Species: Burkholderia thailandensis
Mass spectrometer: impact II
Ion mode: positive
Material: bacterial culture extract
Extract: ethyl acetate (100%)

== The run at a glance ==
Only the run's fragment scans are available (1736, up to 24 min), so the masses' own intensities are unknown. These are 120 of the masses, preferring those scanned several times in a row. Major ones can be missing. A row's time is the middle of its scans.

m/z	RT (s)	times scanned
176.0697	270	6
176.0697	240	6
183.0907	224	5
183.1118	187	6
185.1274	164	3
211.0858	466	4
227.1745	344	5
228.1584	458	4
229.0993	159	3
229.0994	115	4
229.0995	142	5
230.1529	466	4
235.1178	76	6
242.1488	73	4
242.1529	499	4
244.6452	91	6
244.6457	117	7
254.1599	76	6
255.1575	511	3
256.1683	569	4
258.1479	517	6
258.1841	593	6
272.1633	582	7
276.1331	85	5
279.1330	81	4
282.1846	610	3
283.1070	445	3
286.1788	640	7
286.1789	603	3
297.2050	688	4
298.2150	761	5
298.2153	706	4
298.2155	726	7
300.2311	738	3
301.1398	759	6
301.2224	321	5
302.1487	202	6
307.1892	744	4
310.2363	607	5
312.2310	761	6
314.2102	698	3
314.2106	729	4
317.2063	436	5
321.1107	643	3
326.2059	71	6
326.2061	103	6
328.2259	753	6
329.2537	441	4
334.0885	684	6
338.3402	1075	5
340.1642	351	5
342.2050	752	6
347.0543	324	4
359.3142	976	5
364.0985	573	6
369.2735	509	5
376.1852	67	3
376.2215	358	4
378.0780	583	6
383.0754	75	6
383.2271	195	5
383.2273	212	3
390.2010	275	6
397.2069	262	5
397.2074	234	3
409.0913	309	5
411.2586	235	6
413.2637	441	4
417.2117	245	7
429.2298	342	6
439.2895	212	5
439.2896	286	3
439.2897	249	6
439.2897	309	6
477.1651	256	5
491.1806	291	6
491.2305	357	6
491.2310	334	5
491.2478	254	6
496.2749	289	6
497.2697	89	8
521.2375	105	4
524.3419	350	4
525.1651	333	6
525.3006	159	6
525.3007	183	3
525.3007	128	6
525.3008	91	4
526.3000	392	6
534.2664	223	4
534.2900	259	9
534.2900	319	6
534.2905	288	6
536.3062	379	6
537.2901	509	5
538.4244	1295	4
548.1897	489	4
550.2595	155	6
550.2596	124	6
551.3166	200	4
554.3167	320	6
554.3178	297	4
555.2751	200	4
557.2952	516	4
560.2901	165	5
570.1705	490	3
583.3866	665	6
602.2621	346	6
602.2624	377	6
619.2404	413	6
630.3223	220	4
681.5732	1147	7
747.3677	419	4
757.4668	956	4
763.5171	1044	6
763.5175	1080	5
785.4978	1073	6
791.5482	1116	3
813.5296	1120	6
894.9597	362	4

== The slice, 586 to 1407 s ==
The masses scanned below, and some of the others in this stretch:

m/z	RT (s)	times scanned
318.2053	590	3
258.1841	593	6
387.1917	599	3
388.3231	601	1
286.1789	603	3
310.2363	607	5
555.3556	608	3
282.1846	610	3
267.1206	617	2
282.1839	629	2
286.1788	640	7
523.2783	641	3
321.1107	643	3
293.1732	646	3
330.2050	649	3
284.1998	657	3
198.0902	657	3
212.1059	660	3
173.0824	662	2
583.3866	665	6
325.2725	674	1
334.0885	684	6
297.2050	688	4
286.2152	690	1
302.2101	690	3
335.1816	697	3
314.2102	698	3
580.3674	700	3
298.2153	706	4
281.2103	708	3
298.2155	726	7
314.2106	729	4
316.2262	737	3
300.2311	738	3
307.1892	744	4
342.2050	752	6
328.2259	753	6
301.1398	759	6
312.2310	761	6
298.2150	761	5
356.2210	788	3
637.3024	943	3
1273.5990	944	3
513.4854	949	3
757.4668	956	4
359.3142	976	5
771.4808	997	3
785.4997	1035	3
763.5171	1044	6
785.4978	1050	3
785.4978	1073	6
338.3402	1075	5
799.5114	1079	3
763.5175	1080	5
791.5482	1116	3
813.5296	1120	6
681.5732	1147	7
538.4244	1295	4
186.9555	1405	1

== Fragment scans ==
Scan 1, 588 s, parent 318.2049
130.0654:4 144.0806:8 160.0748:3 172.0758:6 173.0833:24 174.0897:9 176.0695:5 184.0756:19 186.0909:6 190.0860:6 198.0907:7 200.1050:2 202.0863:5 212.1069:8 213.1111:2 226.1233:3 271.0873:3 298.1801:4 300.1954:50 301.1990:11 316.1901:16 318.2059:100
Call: Neutral losses: H2O to 300.1954. Candidate ion formulas, none certain: C19H28NO3+, score 0.95. Top candidate: [M+H]+ of C19H27NO3. Under C19H28NO3+: fragments: 300.1954 C19H26NO2+, 202.0863 C12H12NO2+, 190.0860 C11H12NO2+, 186.0909 C12H12NO+, 176.0695 C10H10NO2+, 172.0758 C11H10NO+, 160.0748 C10H10NO+, 144.0806 C10H10N+, 130.0654 C9H8N+. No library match.

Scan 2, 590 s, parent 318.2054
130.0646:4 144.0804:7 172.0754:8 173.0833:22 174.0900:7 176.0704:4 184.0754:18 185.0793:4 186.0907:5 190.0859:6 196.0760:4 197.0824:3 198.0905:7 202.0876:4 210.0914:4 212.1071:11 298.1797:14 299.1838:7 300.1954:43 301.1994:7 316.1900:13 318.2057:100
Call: Neutral losses: H2O to 300.1954. Candidate ion formulas, none certain: C19H28NO3+, score 0.93. Top candidate: [M+H]+ of C19H27NO3. Under C19H28NO3+: fragment formulas: 300.1954 C19H26NO2+, 190.0859 C11H12NO2+, 186.0907 C12H12NO+, 176.0704 C10H10NO2+, 174.0900 C11H12NO+, 172.0754 C11H10NO+, 144.0804 C10H10N+, 130.0646 C9H8N+. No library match.

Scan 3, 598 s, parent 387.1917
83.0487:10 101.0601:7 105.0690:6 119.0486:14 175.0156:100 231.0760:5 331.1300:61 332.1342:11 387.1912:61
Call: Neutral losses: C4H8 to 331.1300. Low-mass fragments fit 83.0487 C5H7O+. Candidate ion formulas, none certain: C19H32O6P+, score 0.46. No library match.

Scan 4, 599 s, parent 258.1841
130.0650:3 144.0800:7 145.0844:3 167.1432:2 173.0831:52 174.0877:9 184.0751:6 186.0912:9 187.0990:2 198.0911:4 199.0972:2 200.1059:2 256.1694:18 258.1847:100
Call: Likely HMHQ, CCCCCCCc1[nH]c2ccccc2c(=O)c1C (C17H23NO, [M+H]+). Confidence 0.82.
Assigned peaks:
- 258.1847: C17H24NO+ precursor
- 186.0912: C12H12NO+ loss of C5H12
- 173.0831: C11H11NO+•
- 167.1432: C11H19O+ loss of C6H5N
- 144.0800: C10H10N+ loss of C7H14O
- 130.0650: C9H8N+ loss of C8H16O
Chance of each structure for C17H23NO [M+H]+:
- HMHQ, CCCCCCCc1[nH]c2ccccc2c(=O)c1C: 82%
- none of these: 18%

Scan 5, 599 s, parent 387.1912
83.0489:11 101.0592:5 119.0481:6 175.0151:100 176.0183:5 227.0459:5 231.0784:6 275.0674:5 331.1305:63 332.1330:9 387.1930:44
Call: Neutral losses: C4H8 to 331.1305. Candidate ion formulas, none certain: C19H32O6P+, score 0.62; C24H28NaO3+, score 0.12. Top candidate: [M+H]+ of C19H31O6P. Under C19H32O6P+: assigned ions: 331.1305 C15H24O6P+, 275.0674 C11H16O6P+, 231.0784 C10H16O4P+, 227.0459 C10H12O4P+, 175.0151 C6H8O4P+, 119.0481 C8H7O+, 101.0592 C5H9O2+, 83.0489 C5H7O+. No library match.

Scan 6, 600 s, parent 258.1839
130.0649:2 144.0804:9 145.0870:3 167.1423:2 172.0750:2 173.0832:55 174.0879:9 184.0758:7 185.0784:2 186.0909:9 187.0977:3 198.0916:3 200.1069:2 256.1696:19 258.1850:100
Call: Likely HMHQ, CCCCCCCc1[nH]c2ccccc2c(=O)c1C (C17H23NO, [M+H]+). Confidence 0.82.
Assigned peaks:
- 258.1850: C17H24NO+ precursor
- 186.0909: C12H12NO+ loss of C5H12
- 173.0832: C11H11NO+•
- 172.0750: C11H10NO+ loss of C6H14
- 167.1423: C11H19O+ loss of C6H5N
- 144.0804: C10H10N+ loss of C7H14O
Chance of each structure for C17H23NO [M+H]+:
- HMHQ, CCCCCCCc1[nH]c2ccccc2c(=O)c1C: 82%
- none of these: 18%

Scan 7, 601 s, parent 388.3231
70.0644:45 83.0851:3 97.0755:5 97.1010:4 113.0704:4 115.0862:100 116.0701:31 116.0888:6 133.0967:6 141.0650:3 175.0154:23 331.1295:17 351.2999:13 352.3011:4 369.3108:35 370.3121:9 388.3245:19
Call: Low-mass fragments fit 133.0967 C5H13N2O2+, 116.0701 C5H10NO2+, 115.0862 C5H11N2O+. No formula scored well. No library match.

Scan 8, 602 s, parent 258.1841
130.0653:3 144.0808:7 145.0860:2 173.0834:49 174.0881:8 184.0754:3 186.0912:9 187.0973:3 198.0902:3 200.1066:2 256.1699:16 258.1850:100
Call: Likely HMHQ, CCCCCCCc1[nH]c2ccccc2c(=O)c1C (C17H23NO, [M+H]+). Confidence 0.82. Likely class: Quinolines and derivatives.
Assigned peaks:
- 258.1850: C17H24NO+ precursor
- 200.1066: C13H14NO+ loss of C4H10
- 186.0912: C12H12NO+ loss of C5H12
- 173.0834: C11H11NO+•
- 144.0808: C10H10N+ loss of C7H14O
- 130.0653: C9H8N+ loss of C8H16O
Chance of each structure for C17H23NO [M+H]+:
- HMHQ, CCCCCCCc1[nH]c2ccccc2c(=O)c1C: 82%
- none of these: 18%

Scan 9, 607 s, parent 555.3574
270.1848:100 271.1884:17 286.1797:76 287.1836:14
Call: Candidate ion formulas, none certain: C24H51N4O10+, score 0.14. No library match.

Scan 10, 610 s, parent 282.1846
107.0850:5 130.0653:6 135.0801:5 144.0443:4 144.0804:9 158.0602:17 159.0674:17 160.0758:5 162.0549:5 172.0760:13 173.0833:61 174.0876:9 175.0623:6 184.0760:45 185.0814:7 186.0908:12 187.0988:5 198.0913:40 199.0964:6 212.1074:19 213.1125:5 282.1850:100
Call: Low-mass fragments fit 144.0804 C10H10N+, 135.0801 C9H11O+, 130.0653 C9H8N+, 107.0850 C8H11+. No formula scored well. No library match.

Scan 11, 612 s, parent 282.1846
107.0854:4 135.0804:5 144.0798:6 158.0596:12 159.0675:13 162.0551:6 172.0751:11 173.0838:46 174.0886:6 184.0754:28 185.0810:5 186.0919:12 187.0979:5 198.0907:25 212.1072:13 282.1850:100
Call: Low-mass fragments fit 135.0804 C9H11O+, 107.0854 C8H11+. No formula scored well. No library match.

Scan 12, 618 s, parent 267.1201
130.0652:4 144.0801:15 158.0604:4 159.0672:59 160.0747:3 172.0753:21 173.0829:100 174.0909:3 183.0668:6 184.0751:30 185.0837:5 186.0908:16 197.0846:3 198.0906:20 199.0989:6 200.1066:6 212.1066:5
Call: Likely calcium adduct ion: CaC8H23N2O5+. Confidence 0.66.

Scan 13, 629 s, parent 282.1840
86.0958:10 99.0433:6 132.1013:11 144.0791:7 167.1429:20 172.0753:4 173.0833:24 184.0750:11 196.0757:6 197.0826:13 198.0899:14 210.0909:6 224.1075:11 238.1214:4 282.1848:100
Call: Low-mass fragments fit 167.1429 C11H19O+, 132.1013 C6H14NO2+, 86.0958 C5H12N+. No formula scored well. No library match.

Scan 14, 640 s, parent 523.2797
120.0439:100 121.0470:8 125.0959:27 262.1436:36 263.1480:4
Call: Tentative composition C30H39N2O6+. Confidence 0.80.
Assigned peaks:
- 262.1436: C15H20NO3+
- 125.0959: C8H13O+
- 120.0439: C7H6NO+

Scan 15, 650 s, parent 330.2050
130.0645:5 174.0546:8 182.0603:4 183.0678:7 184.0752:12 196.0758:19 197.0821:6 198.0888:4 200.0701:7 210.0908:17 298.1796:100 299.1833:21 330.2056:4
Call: Tentative composition C20H28NO3+. Confidence 0.70.
Assigned peaks:
- 330.2056: C20H28NO3+ precursor
- 298.1796: C19H24NO2+ loss of CH4O
- 200.0701: C12H10NO2+ loss of C8H18O
- 184.0752: C12H10NO+ loss of C8H18O2
- 174.0546: C10H8NO2+ loss of C10H20O
- 130.0645: C9H8N+
Chance of each structure for C20H27NO3 [M+H]+:
- CCCCCCCCCc1[nH]c2ccccc2c(=O)c1C(=O)OC (in silico): 7%
- CCCCCCCCCC(=O)c1c(C(=O)OC)[nH]c2ccccc12 (in silico): 5%
- none of these: 88%

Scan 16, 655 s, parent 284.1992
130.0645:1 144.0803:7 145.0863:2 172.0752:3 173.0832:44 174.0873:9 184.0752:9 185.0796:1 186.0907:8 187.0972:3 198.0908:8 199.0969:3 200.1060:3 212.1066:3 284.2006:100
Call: [M+H]+ of C19H25NO; best candidate, uncertain: 3-methyl-2-[(E)-non-2-enyl]-1H-quinolin-4-one, CCCCCCC=CCc1[nH]c2ccccc2c(=O)c1C. Confidence 0.62.
Assigned peaks:
- 284.2006: C19H26NO+ precursor
- 212.1066: C14H14NO+ loss of C5H12
- 200.1060: C13H14NO+ loss of C6H12
- 198.0908: C13H12NO+ loss of C6H14
- 186.0907: C12H12NO+ loss of C7H14
- 184.0752: C12H10NO+ loss of C7H16
- 173.0832: C11H11NO+•
- 172.0752: C11H10NO+ loss of C8H16
- 144.0803: C10H10N+ loss of C9H16O
Chance of each structure for C19H25NO [M+H]+:
- 3-methyl-2-[(E)-non-2-enyl]-1H-quinolin-4-one, CCCCCCC=CCc1[nH]c2ccccc2c(=O)c1C: 62%
- 2-methyl-3-[(Z)-non-2-enyl]-1H-quinolin-4-one, CCCCCCC=CCc1c(C)[nH]c2ccccc2c1=O: 6%
- none of these: 32%

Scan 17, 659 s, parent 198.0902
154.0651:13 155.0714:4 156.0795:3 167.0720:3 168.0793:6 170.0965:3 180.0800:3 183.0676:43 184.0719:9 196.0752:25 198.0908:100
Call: C13H12NO+; most likely C13H11NO as [M+H]+. No structure assigned. Confidence 0.87.
Assigned peaks:
- 198.0908: C13H12NO+ precursor
- 183.0676: C12H9NO+•
- 180.0800: C13H10N+ loss of H2O
- 170.0965: C12H12N+ loss of CO
- 156.0795: C11H10N+ loss of C2H2O
- 154.0651: C11H8N+ loss of C2H4O

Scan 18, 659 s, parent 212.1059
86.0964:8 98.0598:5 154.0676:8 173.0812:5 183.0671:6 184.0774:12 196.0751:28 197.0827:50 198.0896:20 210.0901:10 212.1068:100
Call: C14H14NO+; most likely C14H13NO as [M+H]+. No structure assigned. Confidence 0.72.
Assigned peaks:
- 212.1068: C14H14NO+ precursor
- 197.0827: C13H11NO+•
- 196.0751: C13H10NO+ loss of CH4
- 183.0671: C12H9NO+•
- 98.0598: C5H8NO+ loss of C9H6

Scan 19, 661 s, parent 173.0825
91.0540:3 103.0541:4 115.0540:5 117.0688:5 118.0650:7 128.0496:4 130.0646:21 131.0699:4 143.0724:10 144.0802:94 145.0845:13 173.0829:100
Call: Neutral losses: CH2O to 143.0724. Low-mass fragments fit 144.0802 C10H10N+, 130.0646 C9H8N+, 118.0650 C8H8N+. Often a marker: 130.0646 (indole methylene); isomers are possible. No formula scored well. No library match.

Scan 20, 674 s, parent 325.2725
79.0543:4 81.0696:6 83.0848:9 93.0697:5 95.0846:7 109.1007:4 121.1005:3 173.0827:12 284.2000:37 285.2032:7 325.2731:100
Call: Low-mass fragments fit 121.1005 C9H13+, 109.1007 C8H13+, 93.0697 C7H9+, 81.0696 C6H9+, 79.0543 C6H7+. No formula scored well. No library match.

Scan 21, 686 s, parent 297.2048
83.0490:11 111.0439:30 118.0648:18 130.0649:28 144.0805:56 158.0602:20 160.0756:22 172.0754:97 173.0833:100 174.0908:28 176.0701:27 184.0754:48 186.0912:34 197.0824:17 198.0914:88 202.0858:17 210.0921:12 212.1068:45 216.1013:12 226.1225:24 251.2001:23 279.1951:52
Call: Neutral losses: H2O to 279.1951, CH2O2 to 251.2001. Low-mass fragments fit 144.0805 C10H10N+, 130.0649 C9H8N+, 118.0648 C8H8N+, 111.0439 C6H7O2+, 83.0490 C5H7O+. Often a marker: 130.0649 (indole methylene); isomers are possible. No formula scored well. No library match.

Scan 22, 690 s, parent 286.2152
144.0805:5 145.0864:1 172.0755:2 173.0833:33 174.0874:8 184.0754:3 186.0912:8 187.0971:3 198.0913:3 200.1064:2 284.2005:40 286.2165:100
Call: Likely HMNQ, CCCCCCCCCc1[nH]c2ccccc2c(=O)c1C (C19H27NO, [M+H]+).

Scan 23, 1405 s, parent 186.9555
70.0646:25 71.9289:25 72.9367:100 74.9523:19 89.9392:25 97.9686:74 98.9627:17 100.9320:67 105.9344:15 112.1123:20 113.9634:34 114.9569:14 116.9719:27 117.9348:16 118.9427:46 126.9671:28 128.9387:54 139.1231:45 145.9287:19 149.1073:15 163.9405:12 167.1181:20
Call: Reads as inorganic or metal-containing ion. Confidence 0.80.

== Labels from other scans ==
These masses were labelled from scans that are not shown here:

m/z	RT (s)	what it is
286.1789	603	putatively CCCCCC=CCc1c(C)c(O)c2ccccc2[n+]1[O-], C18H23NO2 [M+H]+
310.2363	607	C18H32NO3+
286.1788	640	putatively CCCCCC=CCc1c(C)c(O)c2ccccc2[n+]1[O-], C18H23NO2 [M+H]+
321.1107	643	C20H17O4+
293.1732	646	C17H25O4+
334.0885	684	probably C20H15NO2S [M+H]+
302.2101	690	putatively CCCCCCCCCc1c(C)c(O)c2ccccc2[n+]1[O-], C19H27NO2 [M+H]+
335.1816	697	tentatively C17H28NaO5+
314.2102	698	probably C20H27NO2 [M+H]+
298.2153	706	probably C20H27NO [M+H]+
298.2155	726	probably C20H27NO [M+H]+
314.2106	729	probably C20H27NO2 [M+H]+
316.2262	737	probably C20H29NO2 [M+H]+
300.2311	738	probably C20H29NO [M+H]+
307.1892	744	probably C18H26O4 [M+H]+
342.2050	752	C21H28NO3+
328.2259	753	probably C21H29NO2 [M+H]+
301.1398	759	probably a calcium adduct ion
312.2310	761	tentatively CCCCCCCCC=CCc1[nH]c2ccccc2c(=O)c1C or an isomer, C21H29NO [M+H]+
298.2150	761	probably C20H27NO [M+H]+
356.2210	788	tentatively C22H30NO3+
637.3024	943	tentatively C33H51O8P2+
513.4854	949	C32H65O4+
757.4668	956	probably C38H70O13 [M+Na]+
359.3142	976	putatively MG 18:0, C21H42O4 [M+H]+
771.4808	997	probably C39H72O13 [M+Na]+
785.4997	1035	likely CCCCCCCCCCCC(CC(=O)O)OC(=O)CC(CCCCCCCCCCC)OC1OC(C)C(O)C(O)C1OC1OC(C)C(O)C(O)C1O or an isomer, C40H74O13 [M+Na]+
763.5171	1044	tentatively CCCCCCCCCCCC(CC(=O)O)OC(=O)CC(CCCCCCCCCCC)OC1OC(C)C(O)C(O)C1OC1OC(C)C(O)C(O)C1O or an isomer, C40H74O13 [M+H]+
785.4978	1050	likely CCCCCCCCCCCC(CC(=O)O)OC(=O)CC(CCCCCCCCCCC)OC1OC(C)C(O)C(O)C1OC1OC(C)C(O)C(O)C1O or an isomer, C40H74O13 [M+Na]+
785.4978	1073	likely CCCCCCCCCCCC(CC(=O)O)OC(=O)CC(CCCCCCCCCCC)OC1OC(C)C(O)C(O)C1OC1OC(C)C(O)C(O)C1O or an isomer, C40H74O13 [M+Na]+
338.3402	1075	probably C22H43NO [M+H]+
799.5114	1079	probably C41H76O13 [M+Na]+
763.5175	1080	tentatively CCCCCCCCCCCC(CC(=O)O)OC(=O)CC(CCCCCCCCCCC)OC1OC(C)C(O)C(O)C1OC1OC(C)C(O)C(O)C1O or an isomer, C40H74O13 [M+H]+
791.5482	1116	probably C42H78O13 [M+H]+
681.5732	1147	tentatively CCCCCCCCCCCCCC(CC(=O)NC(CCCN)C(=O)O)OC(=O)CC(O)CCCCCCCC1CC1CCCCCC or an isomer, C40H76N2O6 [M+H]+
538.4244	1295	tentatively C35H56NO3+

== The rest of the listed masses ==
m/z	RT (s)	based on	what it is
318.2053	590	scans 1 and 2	not assigned
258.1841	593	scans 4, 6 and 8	likely HMHQ, C17H23NO [M+H]+
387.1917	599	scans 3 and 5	not assigned
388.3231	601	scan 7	not assigned
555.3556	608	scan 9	not assigned
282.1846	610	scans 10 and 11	not assigned
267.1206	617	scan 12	probably a calcium adduct ion
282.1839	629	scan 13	not assigned
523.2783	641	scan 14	tentatively C30H39N2O6+
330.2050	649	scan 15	tentatively C20H28NO3+
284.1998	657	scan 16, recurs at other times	tentatively 3-methyl-2-[(E)-non-2-enyl]-1H-quinolin-4-one, C19H25NO [M+H]+ (perhaps background, or a peak's tail)
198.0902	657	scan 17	probably C13H11NO [M+H]+
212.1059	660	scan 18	probably C14H13NO [M+H]+
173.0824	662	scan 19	not assigned
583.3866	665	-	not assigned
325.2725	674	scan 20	not assigned
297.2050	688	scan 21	not assigned
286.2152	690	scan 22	likely HMNQ, C19H27NO [M+H]+
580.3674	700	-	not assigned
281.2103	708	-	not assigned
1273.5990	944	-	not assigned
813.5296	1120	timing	probably [M+Na]+ of the molecule that gives 791.5482 (C42H78O13)
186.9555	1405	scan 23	probably an inorganic or metal-containing ion

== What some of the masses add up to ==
- At 1116 s, 2 masses probably come from one molecule, C42H78O13: 791.5482 [M+H]+ and 813.5296 [M+Na]+.